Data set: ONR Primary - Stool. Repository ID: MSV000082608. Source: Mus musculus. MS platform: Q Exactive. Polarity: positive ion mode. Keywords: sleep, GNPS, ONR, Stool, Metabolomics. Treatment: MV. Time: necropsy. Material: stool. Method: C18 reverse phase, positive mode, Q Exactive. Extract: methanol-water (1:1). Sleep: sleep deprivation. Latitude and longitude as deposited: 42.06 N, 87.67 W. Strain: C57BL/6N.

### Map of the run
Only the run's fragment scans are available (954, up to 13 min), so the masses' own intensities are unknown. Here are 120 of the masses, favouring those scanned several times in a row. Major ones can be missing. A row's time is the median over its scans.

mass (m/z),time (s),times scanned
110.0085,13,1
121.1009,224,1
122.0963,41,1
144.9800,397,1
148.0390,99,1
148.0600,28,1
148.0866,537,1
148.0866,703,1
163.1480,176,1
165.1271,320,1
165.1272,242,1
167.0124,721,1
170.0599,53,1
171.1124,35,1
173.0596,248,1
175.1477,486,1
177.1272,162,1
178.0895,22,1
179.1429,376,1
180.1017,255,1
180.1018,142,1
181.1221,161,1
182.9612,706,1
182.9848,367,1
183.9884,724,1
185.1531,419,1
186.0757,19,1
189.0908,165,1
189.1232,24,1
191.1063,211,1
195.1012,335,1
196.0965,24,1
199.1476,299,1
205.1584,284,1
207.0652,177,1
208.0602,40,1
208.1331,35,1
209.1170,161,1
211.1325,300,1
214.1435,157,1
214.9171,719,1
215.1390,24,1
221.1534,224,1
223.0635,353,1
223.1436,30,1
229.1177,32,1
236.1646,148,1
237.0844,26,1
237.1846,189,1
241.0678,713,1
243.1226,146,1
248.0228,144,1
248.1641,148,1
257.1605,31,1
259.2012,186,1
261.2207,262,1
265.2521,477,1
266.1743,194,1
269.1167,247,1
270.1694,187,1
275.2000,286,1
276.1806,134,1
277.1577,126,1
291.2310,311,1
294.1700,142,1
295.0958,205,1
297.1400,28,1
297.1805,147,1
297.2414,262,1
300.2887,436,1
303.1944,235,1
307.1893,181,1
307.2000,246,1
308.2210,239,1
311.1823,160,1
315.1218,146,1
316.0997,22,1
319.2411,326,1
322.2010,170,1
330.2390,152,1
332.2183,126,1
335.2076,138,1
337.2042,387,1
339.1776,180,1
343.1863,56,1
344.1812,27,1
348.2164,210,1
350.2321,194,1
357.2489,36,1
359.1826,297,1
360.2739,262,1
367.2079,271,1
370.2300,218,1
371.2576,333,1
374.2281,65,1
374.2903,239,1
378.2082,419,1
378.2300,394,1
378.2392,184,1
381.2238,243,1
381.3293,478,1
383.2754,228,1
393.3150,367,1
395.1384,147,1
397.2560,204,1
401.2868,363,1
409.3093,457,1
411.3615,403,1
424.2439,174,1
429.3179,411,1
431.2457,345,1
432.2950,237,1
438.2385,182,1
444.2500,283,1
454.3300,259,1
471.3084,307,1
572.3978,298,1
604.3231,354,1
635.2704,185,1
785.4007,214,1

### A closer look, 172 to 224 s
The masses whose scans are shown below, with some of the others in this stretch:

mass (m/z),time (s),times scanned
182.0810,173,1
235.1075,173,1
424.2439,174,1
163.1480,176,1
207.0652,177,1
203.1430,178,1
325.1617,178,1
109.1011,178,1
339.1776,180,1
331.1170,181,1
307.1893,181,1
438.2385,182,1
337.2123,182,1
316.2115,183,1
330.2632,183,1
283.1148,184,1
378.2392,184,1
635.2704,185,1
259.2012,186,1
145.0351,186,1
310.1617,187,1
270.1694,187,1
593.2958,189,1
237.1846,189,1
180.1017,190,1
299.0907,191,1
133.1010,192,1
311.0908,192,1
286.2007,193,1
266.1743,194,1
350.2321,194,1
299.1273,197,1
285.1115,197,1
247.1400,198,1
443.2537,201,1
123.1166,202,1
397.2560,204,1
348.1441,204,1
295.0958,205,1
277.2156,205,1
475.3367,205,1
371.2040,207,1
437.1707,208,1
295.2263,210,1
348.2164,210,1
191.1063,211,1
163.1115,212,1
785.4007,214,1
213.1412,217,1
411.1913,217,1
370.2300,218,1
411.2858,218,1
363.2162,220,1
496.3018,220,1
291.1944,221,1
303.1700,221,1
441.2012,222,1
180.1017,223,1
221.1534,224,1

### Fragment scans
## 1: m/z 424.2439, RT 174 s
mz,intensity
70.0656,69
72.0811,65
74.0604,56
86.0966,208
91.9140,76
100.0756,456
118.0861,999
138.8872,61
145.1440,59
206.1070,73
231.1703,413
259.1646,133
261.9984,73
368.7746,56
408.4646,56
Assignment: Likely formula C21H33N3O6 ([M+H]+, ion C21H34N3O6+). Class: Carboxylic acids and derivatives.
Fragment ions:
  m/z 70.0656 C4H8N+
  m/z 72.0811 C4H10N+
  m/z 74.0604 C3H8NO+
  m/z 86.0966 C5H12N+
  m/z 100.0756 C5H10NO+
  m/z 118.0861 C5H12NO2+
  m/z 231.1703 C11H23N2O3+
  m/z 259.1646 C12H23N2O4+

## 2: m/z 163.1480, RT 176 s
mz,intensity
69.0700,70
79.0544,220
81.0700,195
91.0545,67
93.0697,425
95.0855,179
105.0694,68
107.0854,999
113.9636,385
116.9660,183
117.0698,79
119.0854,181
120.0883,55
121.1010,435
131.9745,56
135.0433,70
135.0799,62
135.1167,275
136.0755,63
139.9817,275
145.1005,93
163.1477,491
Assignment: Ion formula C12H19+; adduct and structure open.
Fragment ions:
  m/z 69.0700 C5H9+ (C7H10 lost)
  m/z 79.0544 C6H7+ (C6H12 lost)
  m/z 81.0700 C6H9+ (C6H10 lost)
  m/z 91.0545 C7H7+ (C5H12 lost)
  m/z 93.0697 C7H9+ (C5H10 lost)
  m/z 95.0855 C7H11+ (C5H8 lost)
  m/z 105.0694 C8H9+ (C4H10 lost)
  m/z 107.0854 C8H11+ (C4H8 lost)
  m/z 119.0854 C9H11+ (C3H8 lost)
  m/z 121.1010 C9H13+ (C3H6 lost)
  m/z 135.1167 C10H15+ (C2H4 lost)
  m/z 163.1477 precursor

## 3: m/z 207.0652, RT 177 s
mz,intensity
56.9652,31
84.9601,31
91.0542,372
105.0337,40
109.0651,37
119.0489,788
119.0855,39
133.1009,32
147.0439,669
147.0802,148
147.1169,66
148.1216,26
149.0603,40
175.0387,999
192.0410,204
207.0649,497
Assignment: Neutral formula C11H12O5 ([M+H-H2O]+); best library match Sinapic acid, SMILES COc1cc(C=CC(=O)O)cc(OC)c1O.
Fragment ions:
  m/z 91.0542 C7H7+ benzyl/tropylium
  m/z 105.0337 C7H5O+
  m/z 119.0489 C8H7O+ (C3H4O3 lost)
  m/z 147.0439 C9H7O2+ coumaroyl acylium
  m/z 175.0387 C10H7O3+ (CH4O lost)
  m/z 192.0410 C10H8O4+•
  m/z 207.0649 precursor

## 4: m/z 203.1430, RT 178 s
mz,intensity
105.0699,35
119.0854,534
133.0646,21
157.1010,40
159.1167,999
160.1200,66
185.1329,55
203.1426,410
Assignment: Ion formula C14H19O+; adduct and structure open.
Fragment ions:
  m/z 119.0854 C9H11+ (C5H8O lost)
  m/z 157.1010 C12H13+ (C2H6O lost)
  m/z 159.1167 C12H15+ (C2H4O lost)
  m/z 185.1329 C14H17+ (H2O lost)
  m/z 203.1426 precursor

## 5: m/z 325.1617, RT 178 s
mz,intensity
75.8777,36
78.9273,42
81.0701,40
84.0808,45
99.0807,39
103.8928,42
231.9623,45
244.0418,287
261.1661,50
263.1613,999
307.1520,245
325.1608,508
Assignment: Likely formula C15H26O6 ([M+Na]+, ion C15H26NaO6+).
Fragment ions:
  m/z 81.0701 C6H9+
  m/z 263.1613 C14H24NaO3+ (CH2O3 lost)
  m/z 307.1520 C15H24NaO5+ (H2O lost)
  m/z 325.1608 precursor

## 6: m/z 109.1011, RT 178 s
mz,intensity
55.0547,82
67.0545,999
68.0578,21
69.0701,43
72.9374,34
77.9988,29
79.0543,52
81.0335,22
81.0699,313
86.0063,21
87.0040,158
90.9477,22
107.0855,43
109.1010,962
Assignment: Ion formula C8H13+; adduct and structure open.
Fragment ions:
  m/z 55.0547 C4H7+ (C4H6 lost)
  m/z 67.0545 C5H7+ (C3H6 lost)
  m/z 69.0701 C5H9+ (C3H4 lost)
  m/z 79.0543 C6H7+ (C2H6 lost)
  m/z 81.0699 C6H9+ (C2H4 lost)
  m/z 109.1010 precursor

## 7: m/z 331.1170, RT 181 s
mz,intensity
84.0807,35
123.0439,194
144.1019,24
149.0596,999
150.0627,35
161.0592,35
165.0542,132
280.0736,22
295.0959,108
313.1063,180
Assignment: Likely formula C18H18O6 ([M+H]+, ion C18H19O6+).
Fragment ions:
  m/z 123.0439 C7H7O2+
  m/z 149.0596 C9H9O2+
  m/z 165.0542 C9H9O3+
  m/z 295.0959 C18H15O4+ (2 H2O lost)
  m/z 313.1063 C18H17O5+ (H2O lost)
Candidates for C18H18O6 [M+H]+, with the chance of each:
  3,4-bis[(3,4-dihydroxyphenyl)methyl]oxolan-2-one, O=C1OCC(Cc2ccc(O)c(O)c2)C1Cc1ccc(O)c(O)c1: 0.13
  O=C1OCC(Cc2cc(O)cc(O)c2)C1Cc1cc(O)cc(O)c1 (in silico): 0.06
  something else: 0.81

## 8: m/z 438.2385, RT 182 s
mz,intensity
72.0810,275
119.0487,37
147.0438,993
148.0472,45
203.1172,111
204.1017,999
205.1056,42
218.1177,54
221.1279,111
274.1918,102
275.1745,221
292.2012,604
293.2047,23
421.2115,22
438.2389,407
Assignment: Level 2: Dicoumaroyl Spermidine | C25H31N3O4 | [M+H]+ | O=C(C=Cc1ccc(O)cc1)NCCCCNCCCNC(=O)C=Cc1ccc(O)cc1 Stereochemistry is not determined.
Fragment ions:
  m/z 72.0810 C4H10N+
  m/z 119.0487 C8H7O+
  m/z 147.0438 C9H7O2+ coumaroyl acylium
  m/z 203.1172 C12H15N2O+
  m/z 204.1017 C12H14NO2+
  m/z 221.1279 C12H17N2O2+
  m/z 274.1918 C16H24N3O+
  m/z 275.1745 C16H23N2O2+
  m/z 292.2012 C16H26N3O2+
  m/z 421.2115 C25H29N2O4+ (NH3 lost)
  m/z 438.2389 precursor

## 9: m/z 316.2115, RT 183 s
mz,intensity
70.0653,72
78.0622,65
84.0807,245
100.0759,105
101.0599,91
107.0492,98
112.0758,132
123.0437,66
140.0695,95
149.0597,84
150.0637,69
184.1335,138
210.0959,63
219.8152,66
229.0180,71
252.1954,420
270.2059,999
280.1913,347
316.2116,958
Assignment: Likely formula C16H29NO5 ([M+H]+, ion C16H30NO5+).
Fragment ions:
  m/z 70.0653 C4H8N+
  m/z 84.0807 C5H10N+
  m/z 100.0759 C5H10NO+
  m/z 101.0599 C5H9O2+
  m/z 107.0492 C7H7O+
  m/z 112.0758 C6H10NO+
  m/z 123.0437 C7H7O2+
  m/z 140.0695 C7H10NO2+
  m/z 149.0597 C9H9O2+
  m/z 184.1335 C10H18NO2+
  m/z 252.1954 C15H26NO2+ (CH2O2 + H2O lost)
  m/z 270.2059 C15H28NO3+ (CH2O2 lost)
  m/z 280.1913 C16H26NO3+ (2 H2O lost)
  m/z 316.2116 precursor

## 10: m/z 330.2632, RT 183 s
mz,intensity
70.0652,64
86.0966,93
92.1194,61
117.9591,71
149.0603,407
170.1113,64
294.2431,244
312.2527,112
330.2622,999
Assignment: Ion formula C18H36NO4+; adduct and structure open.
Fragment ions:
  m/z 70.0652 C4H8N+
  m/z 86.0966 C5H12N+
  m/z 149.0603 C9H9O2+
  m/z 294.2431 C18H32NO2+ (2 H2O lost)
  m/z 312.2527 C18H34NO3+ (H2O lost)
  m/z 330.2622 precursor
Candidates for C18H35NO4 [M+H]+, with the chance of each:
  CC1NC(CCCCCCCCCC(O)CC(=O)O)CCC1O: 0.24
  CC(O)C1CCC(CCCCCCCCCC(O)CC(=O)O)N1: 0.07
  14-(3-carboxypropylamino)tetradecanoic acid, O=C(O)CCCCCCCCCCCCCNCCCC(=O)O: 0.04
  something else: 0.65

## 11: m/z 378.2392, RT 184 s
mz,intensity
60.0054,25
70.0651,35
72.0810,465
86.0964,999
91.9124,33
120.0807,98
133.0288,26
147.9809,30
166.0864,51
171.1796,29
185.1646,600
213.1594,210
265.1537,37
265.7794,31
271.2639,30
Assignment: Likely formula C20H31N3O4 ([M+H]+, ion C20H32N3O4+).
Fragment ions:
  m/z 72.0810 C4H10N+
  m/z 86.0964 C5H12N+
  m/z 120.0807 C8H10N+
  m/z 166.0864 C9H12NO2+
  m/z 185.1646 C10H21N2O+
  m/z 213.1594 C11H21N2O2+
Candidates for C20H31N3O4 [M+H]+, with the chance of each:
  Ile-Val-Phe, CCC(C)C(N)C(=O)NC(C(=O)NC(Cc1ccccc1)C(=O)O)C(C)C: 0.44
  Leu-Val-Phe, CC(C)CC(N)C(=O)NC(C(=O)NC(Cc1ccccc1)C(=O)O)C(C)C: 0.04
  Val-Ile-Phe, CCC(C)C(NC(=O)C(N)C(C)C)C(=O)NC(Cc1ccccc1)C(=O)O: 0.03
  something else: 0.49

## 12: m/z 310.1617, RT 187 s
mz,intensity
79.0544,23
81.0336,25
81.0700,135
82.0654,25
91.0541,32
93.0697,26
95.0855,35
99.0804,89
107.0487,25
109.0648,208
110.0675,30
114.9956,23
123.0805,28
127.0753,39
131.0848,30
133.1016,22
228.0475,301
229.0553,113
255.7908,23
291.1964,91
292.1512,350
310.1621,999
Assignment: Likely formula C14H25NO5 ([M+Na]+, ion C14H25NNaO5+). Another ion of the same compound would help confirm this.
Fragment ions:
  m/z 79.0544 C6H7+
  m/z 81.0336 C5H5O+
  m/z 81.0700 C6H9+
  m/z 82.0654 C5H8N+
  m/z 91.0541 C7H7+
  m/z 93.0697 C7H9+
  m/z 95.0855 C7H11+
  m/z 99.0804 C6H11O+
  m/z 107.0487 C7H7O+
  m/z 109.0648 C7H9O+
  m/z 123.0805 C8H11O+
  m/z 127.0753 C7H11O2+
  m/z 131.0848 C10H11+
  m/z 133.1016 C10H13+
  m/z 292.1512 C14H23NNaO4+ (H2O lost)
  m/z 310.1621 precursor

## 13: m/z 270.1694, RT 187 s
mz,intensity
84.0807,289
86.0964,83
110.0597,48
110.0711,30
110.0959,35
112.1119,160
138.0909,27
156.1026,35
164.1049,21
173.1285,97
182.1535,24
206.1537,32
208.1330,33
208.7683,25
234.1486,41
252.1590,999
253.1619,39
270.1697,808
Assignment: Ion formula C14H24NO4+; adduct and structure open.
Fragment ions:
  m/z 84.0807 C5H10N+
  m/z 86.0964 C5H12N+
  m/z 110.0597 C6H8NO+
  m/z 112.1119 C7H14N+
  m/z 234.1486 C14H20NO2+ (2 H2O lost)
  m/z 252.1590 C14H22NO3+ (H2O lost)
  m/z 270.1697 precursor
Candidates for C14H23NO4 [M+H]+, with the chance of each:
  O=C(O)CCCCCCCC(=O)C=CC=NCCO: 0.14
  CCCCCCCC(O)=C1C(=O)C(CCO)N=C1O (in silico): 0.03
  something else: 0.83

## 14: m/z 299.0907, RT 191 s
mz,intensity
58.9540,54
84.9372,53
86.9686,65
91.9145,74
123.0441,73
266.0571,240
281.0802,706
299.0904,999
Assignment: Ion formula C17H15O5+; adduct and structure open.
Fragment ions:
  m/z 123.0441 C7H7O2+
  m/z 266.0571 C16H10O4+•
  m/z 281.0802 C17H13O4+ (H2O lost)
  m/z 299.0904 precursor

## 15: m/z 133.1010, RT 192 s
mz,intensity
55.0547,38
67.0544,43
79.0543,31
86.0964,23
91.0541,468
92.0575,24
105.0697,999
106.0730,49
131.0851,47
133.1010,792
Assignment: Ion formula C10H13+; adduct and structure open.
Fragment ions:
  m/z 67.0544 C5H7+ (C5H6 lost)
  m/z 91.0541 C7H7+ (C3H6 lost)
  m/z 105.0697 C8H9+ (C2H4 lost)
  m/z 133.1010 precursor

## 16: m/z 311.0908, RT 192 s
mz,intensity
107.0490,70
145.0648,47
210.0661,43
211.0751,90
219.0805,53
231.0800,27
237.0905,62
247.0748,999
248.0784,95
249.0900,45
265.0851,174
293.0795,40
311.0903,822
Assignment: Likely formula C18H14O5 ([M+H]+, ion C18H15O5+).
Fragment ions:
  m/z 107.0490 C7H7O+
  m/z 145.0648 C10H9O+
  m/z 211.0751 C14H11O2+
  m/z 219.0805 C16H11O+ (C2H4O4 lost)
  m/z 237.0905 C16H13O2+ (C2H2O3 lost)
  m/z 247.0748 C17H11O2+ (CH2O2 + H2O lost)
  m/z 249.0900 C17H13O2+ (CH2O3 lost)
  m/z 265.0851 C17H13O3+ (CH2O2 lost)
  m/z 311.0903 precursor

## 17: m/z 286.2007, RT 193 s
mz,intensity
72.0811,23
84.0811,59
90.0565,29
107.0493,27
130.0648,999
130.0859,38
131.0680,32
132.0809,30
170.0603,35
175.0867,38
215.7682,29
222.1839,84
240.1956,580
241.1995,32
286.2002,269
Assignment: Tentative composition C15H28NO4+.
Fragment ions:
  m/z 84.0811 C5H10N+
  m/z 130.0648 C9H8N+
  m/z 240.1956 C14H26NO2+ (CH2O2 lost)
  m/z 286.2002 precursor

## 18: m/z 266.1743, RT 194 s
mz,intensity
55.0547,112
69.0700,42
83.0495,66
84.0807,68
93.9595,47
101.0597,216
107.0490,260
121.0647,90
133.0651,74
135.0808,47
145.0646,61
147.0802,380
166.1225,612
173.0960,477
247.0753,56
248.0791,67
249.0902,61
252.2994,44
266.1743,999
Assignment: Ion formula C15H24NO3+; adduct and structure open.
Fragment ions:
  m/z 55.0547 C4H7+
  m/z 69.0700 C5H9+
  m/z 83.0495 C5H7O+
  m/z 84.0807 C5H10N+
  m/z 101.0597 C5H9O2+
  m/z 107.0490 C7H7O+
  m/z 121.0647 C8H9O+
  m/z 133.0651 C9H9O+
  m/z 135.0808 C9H11O+
  m/z 145.0646 C10H9O+
  m/z 147.0802 C10H11O+
  m/z 166.1225 C10H16NO+
  m/z 173.0960 C12H13O+
  m/z 266.1743 precursor

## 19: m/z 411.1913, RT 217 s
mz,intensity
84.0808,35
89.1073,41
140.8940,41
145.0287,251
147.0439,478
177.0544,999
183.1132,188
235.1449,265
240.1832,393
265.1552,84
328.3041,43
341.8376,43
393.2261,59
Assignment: Likely formula C23H26N2O5 ([M+H]+, ion C23H27N2O5+).
Fragment ions:
  m/z 89.1073 C4H13N2+
  m/z 145.0287 C9H5O2+
  m/z 147.0439 C9H7O2+
  m/z 177.0544 C10H9O3+
  m/z 183.1132 C9H15N2O2+
  m/z 235.1449 C13H19N2O2+
  m/z 265.1552 C14H21N2O3+
Candidates for C23H26N2O5 [M+H]+, with the chance of each:
  COc1cc(C=CC(=O)NCCCCNC(=O)C=Cc2ccc(O)cc2)ccc1O: 0.44
  Coumaroyl feruloylputrescine, COc1cc(C=CC(=O)N(CCCCN)C(=O)C=Cc2ccc(O)cc2)ccc1O: 0.04
  something else: 0.52

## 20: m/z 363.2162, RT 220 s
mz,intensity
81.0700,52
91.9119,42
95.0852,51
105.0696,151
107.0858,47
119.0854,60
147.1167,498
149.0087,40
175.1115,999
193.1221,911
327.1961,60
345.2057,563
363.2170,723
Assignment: Ion formula C21H31O5+; adduct and structure open.
Fragment ions:
  m/z 81.0700 C6H9+
  m/z 95.0852 C7H11+
  m/z 105.0696 C8H9+
  m/z 107.0858 C8H11+
  m/z 119.0854 C9H11+
  m/z 147.1167 C11H15+
  m/z 175.1115 C12H15O+
  m/z 193.1221 C12H17O2+
  m/z 327.1961 C21H27O3+ (2 H2O lost)
  m/z 345.2057 C21H29O4+ (H2O lost)
  m/z 363.2170 precursor
Candidates for C21H30O5 [M+H]+, with the chance of each:
  Poststerone, CC(=O)C1CCC2(O)C3=CC(=O)C4CC(O)C(O)CC4(C)C3CCC12C: 0.12
  Chaetopenoid D, CCC(C=CC=CC(=O)OC1C=CC2=CC(O)C(O)CC2(C)C1C)CO: 0.11
  something else: 0.77

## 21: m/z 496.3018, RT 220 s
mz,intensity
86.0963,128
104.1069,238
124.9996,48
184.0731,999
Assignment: Lipid PC 15:0 (C23H46NO8P, [M+H]+); chains and positions are not fixed.
Fragment ions:
  m/z 86.0963 C5H12N+
  m/z 104.1069 C5H14NO+
  m/z 124.9996 C2H6O4P+
  m/z 184.0731 C5H15NO4P+

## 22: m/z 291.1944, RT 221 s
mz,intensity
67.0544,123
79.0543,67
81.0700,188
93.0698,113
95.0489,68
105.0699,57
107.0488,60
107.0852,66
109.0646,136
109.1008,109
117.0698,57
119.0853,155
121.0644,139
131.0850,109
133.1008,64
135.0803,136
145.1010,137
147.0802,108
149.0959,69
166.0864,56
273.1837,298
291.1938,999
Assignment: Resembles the [M+H-2H2O]+ spectrum of FA 18:2;O3 (m/z 293.2111); the precursor differs by -H2. That gives C18H27O3+. The scaffold is a hypothesis.
Fragment ions:
  m/z 67.0544 C5H7+
  m/z 79.0543 C6H7+
  m/z 81.0700 C6H9+
  m/z 93.0698 C7H9+
  m/z 95.0489 C6H7O+
  m/z 105.0699 C8H9+
  m/z 107.0488 C7H7O+
  m/z 107.0852 C8H11+
  m/z 109.0646 C7H9O+
  m/z 109.1008 C8H13+
  m/z 117.0698 C9H9+
  m/z 119.0853 C9H11+
  m/z 121.0644 C8H9O+
  m/z 131.0850 C10H11+
  m/z 133.1008 C10H13+
  m/z 135.0803 C9H11O+
  m/z 145.1010 C11H13+
  m/z 147.0802 C10H11O+
  m/z 149.0959 C10H13O+
  m/z 273.1837 C18H25O2+ (H2O lost)
  m/z 291.1938 precursor

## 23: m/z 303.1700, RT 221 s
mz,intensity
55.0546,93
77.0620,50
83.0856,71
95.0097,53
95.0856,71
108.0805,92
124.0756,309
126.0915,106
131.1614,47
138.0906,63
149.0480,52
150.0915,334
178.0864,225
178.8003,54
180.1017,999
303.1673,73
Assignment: Ion formula C17H23N2O3+; adduct and structure open.
Fragment ions:
  m/z 55.0546 C4H7+
  m/z 83.0856 C6H11+
  m/z 95.0856 C7H11+
  m/z 108.0805 C7H10N+
  m/z 124.0756 C7H10NO+
  m/z 126.0915 C7H12NO+
  m/z 138.0906 C8H12NO+
  m/z 150.0915 C9H12NO+
  m/z 178.0864 C10H12NO2+
  m/z 180.1017 C10H14NO2+
  m/z 303.1673 precursor

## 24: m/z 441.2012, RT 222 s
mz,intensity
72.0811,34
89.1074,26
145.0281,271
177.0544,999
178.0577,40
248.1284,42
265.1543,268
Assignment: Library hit: Diferuloyl putrescine; C24H28N2O6; [M+H]+; COc1cc(C=CC(=O)NCCCCNC(=O)C=Cc2ccc(O)c(OC)c2)ccc1O.
Fragment ions:
  m/z 145.0281 C9H5O2+
  m/z 177.0544 C10H9O3+ feruloyl acylium
  m/z 248.1284 C14H18NO3+
  m/z 265.1543 C14H21N2O3+

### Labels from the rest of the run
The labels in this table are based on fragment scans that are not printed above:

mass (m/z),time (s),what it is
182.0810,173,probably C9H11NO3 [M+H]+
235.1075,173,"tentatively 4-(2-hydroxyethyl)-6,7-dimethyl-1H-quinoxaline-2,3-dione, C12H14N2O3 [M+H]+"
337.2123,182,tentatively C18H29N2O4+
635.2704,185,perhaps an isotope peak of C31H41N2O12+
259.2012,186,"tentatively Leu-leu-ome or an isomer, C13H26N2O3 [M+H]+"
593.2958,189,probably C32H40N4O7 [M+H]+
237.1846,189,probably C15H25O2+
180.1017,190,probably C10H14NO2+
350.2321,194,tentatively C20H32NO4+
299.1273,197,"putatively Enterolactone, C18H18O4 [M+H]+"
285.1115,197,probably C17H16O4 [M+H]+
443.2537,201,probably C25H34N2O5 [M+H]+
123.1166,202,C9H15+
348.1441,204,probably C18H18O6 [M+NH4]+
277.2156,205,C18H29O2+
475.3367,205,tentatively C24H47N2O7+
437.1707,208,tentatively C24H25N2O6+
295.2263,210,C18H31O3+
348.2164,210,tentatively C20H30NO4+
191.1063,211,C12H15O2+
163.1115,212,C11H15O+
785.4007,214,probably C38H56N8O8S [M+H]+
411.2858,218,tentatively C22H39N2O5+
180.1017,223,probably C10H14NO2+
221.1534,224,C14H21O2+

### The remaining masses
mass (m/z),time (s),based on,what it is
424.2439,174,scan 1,probably C21H33N3O6 [M+H]+
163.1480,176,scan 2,C12H19+
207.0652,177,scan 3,"putatively Sinapic acid, C11H12O5 [M+H-H2O]+"
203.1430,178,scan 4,C14H19O+
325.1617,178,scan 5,probably C15H26O6 [M+Na]+
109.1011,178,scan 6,C8H13+
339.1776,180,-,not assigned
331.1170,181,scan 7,probably C18H18O6 [M+H]+
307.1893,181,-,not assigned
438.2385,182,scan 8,"putatively Dicoumaroyl Spermidine, C25H31N3O4 [M+H]+"
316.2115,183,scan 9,probably C16H29NO5 [M+H]+
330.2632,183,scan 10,C18H36NO4+
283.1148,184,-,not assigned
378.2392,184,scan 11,probably C20H31N3O4 [M+H]+
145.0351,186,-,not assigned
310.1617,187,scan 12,probably C14H25NO5 [M+Na]+
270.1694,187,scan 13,C14H24NO4+
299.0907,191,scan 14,C17H15O5+
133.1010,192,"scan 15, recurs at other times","C10H13+ (perhaps background, or a peak's tail)"
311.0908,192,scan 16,probably C18H14O5 [M+H]+
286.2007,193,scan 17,tentatively C15H28NO4+
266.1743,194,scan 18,C15H24NO3+
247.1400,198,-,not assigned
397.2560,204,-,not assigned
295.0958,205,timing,probably [M+H-2H2O]+ of the molecule that gives 348.1441 (C18H18O6)
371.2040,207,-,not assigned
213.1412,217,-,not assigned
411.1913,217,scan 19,probably C23H26N2O5 [M+H]+
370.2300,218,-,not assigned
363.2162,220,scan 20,C21H31O5+
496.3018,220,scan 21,"PC 15:0, C23H46NO8P [M+H]+"
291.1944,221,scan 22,C18H27O3+
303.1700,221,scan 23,C17H23N2O3+
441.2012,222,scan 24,"putatively Diferuloyl putrescine, C24H28N2O6 [M+H]+"

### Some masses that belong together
- At 204 s, 2 masses probably come from one molecule, C18H18O6: 348.1441 [M+NH4]+ and 295.0958 [M+H-2H2O]+.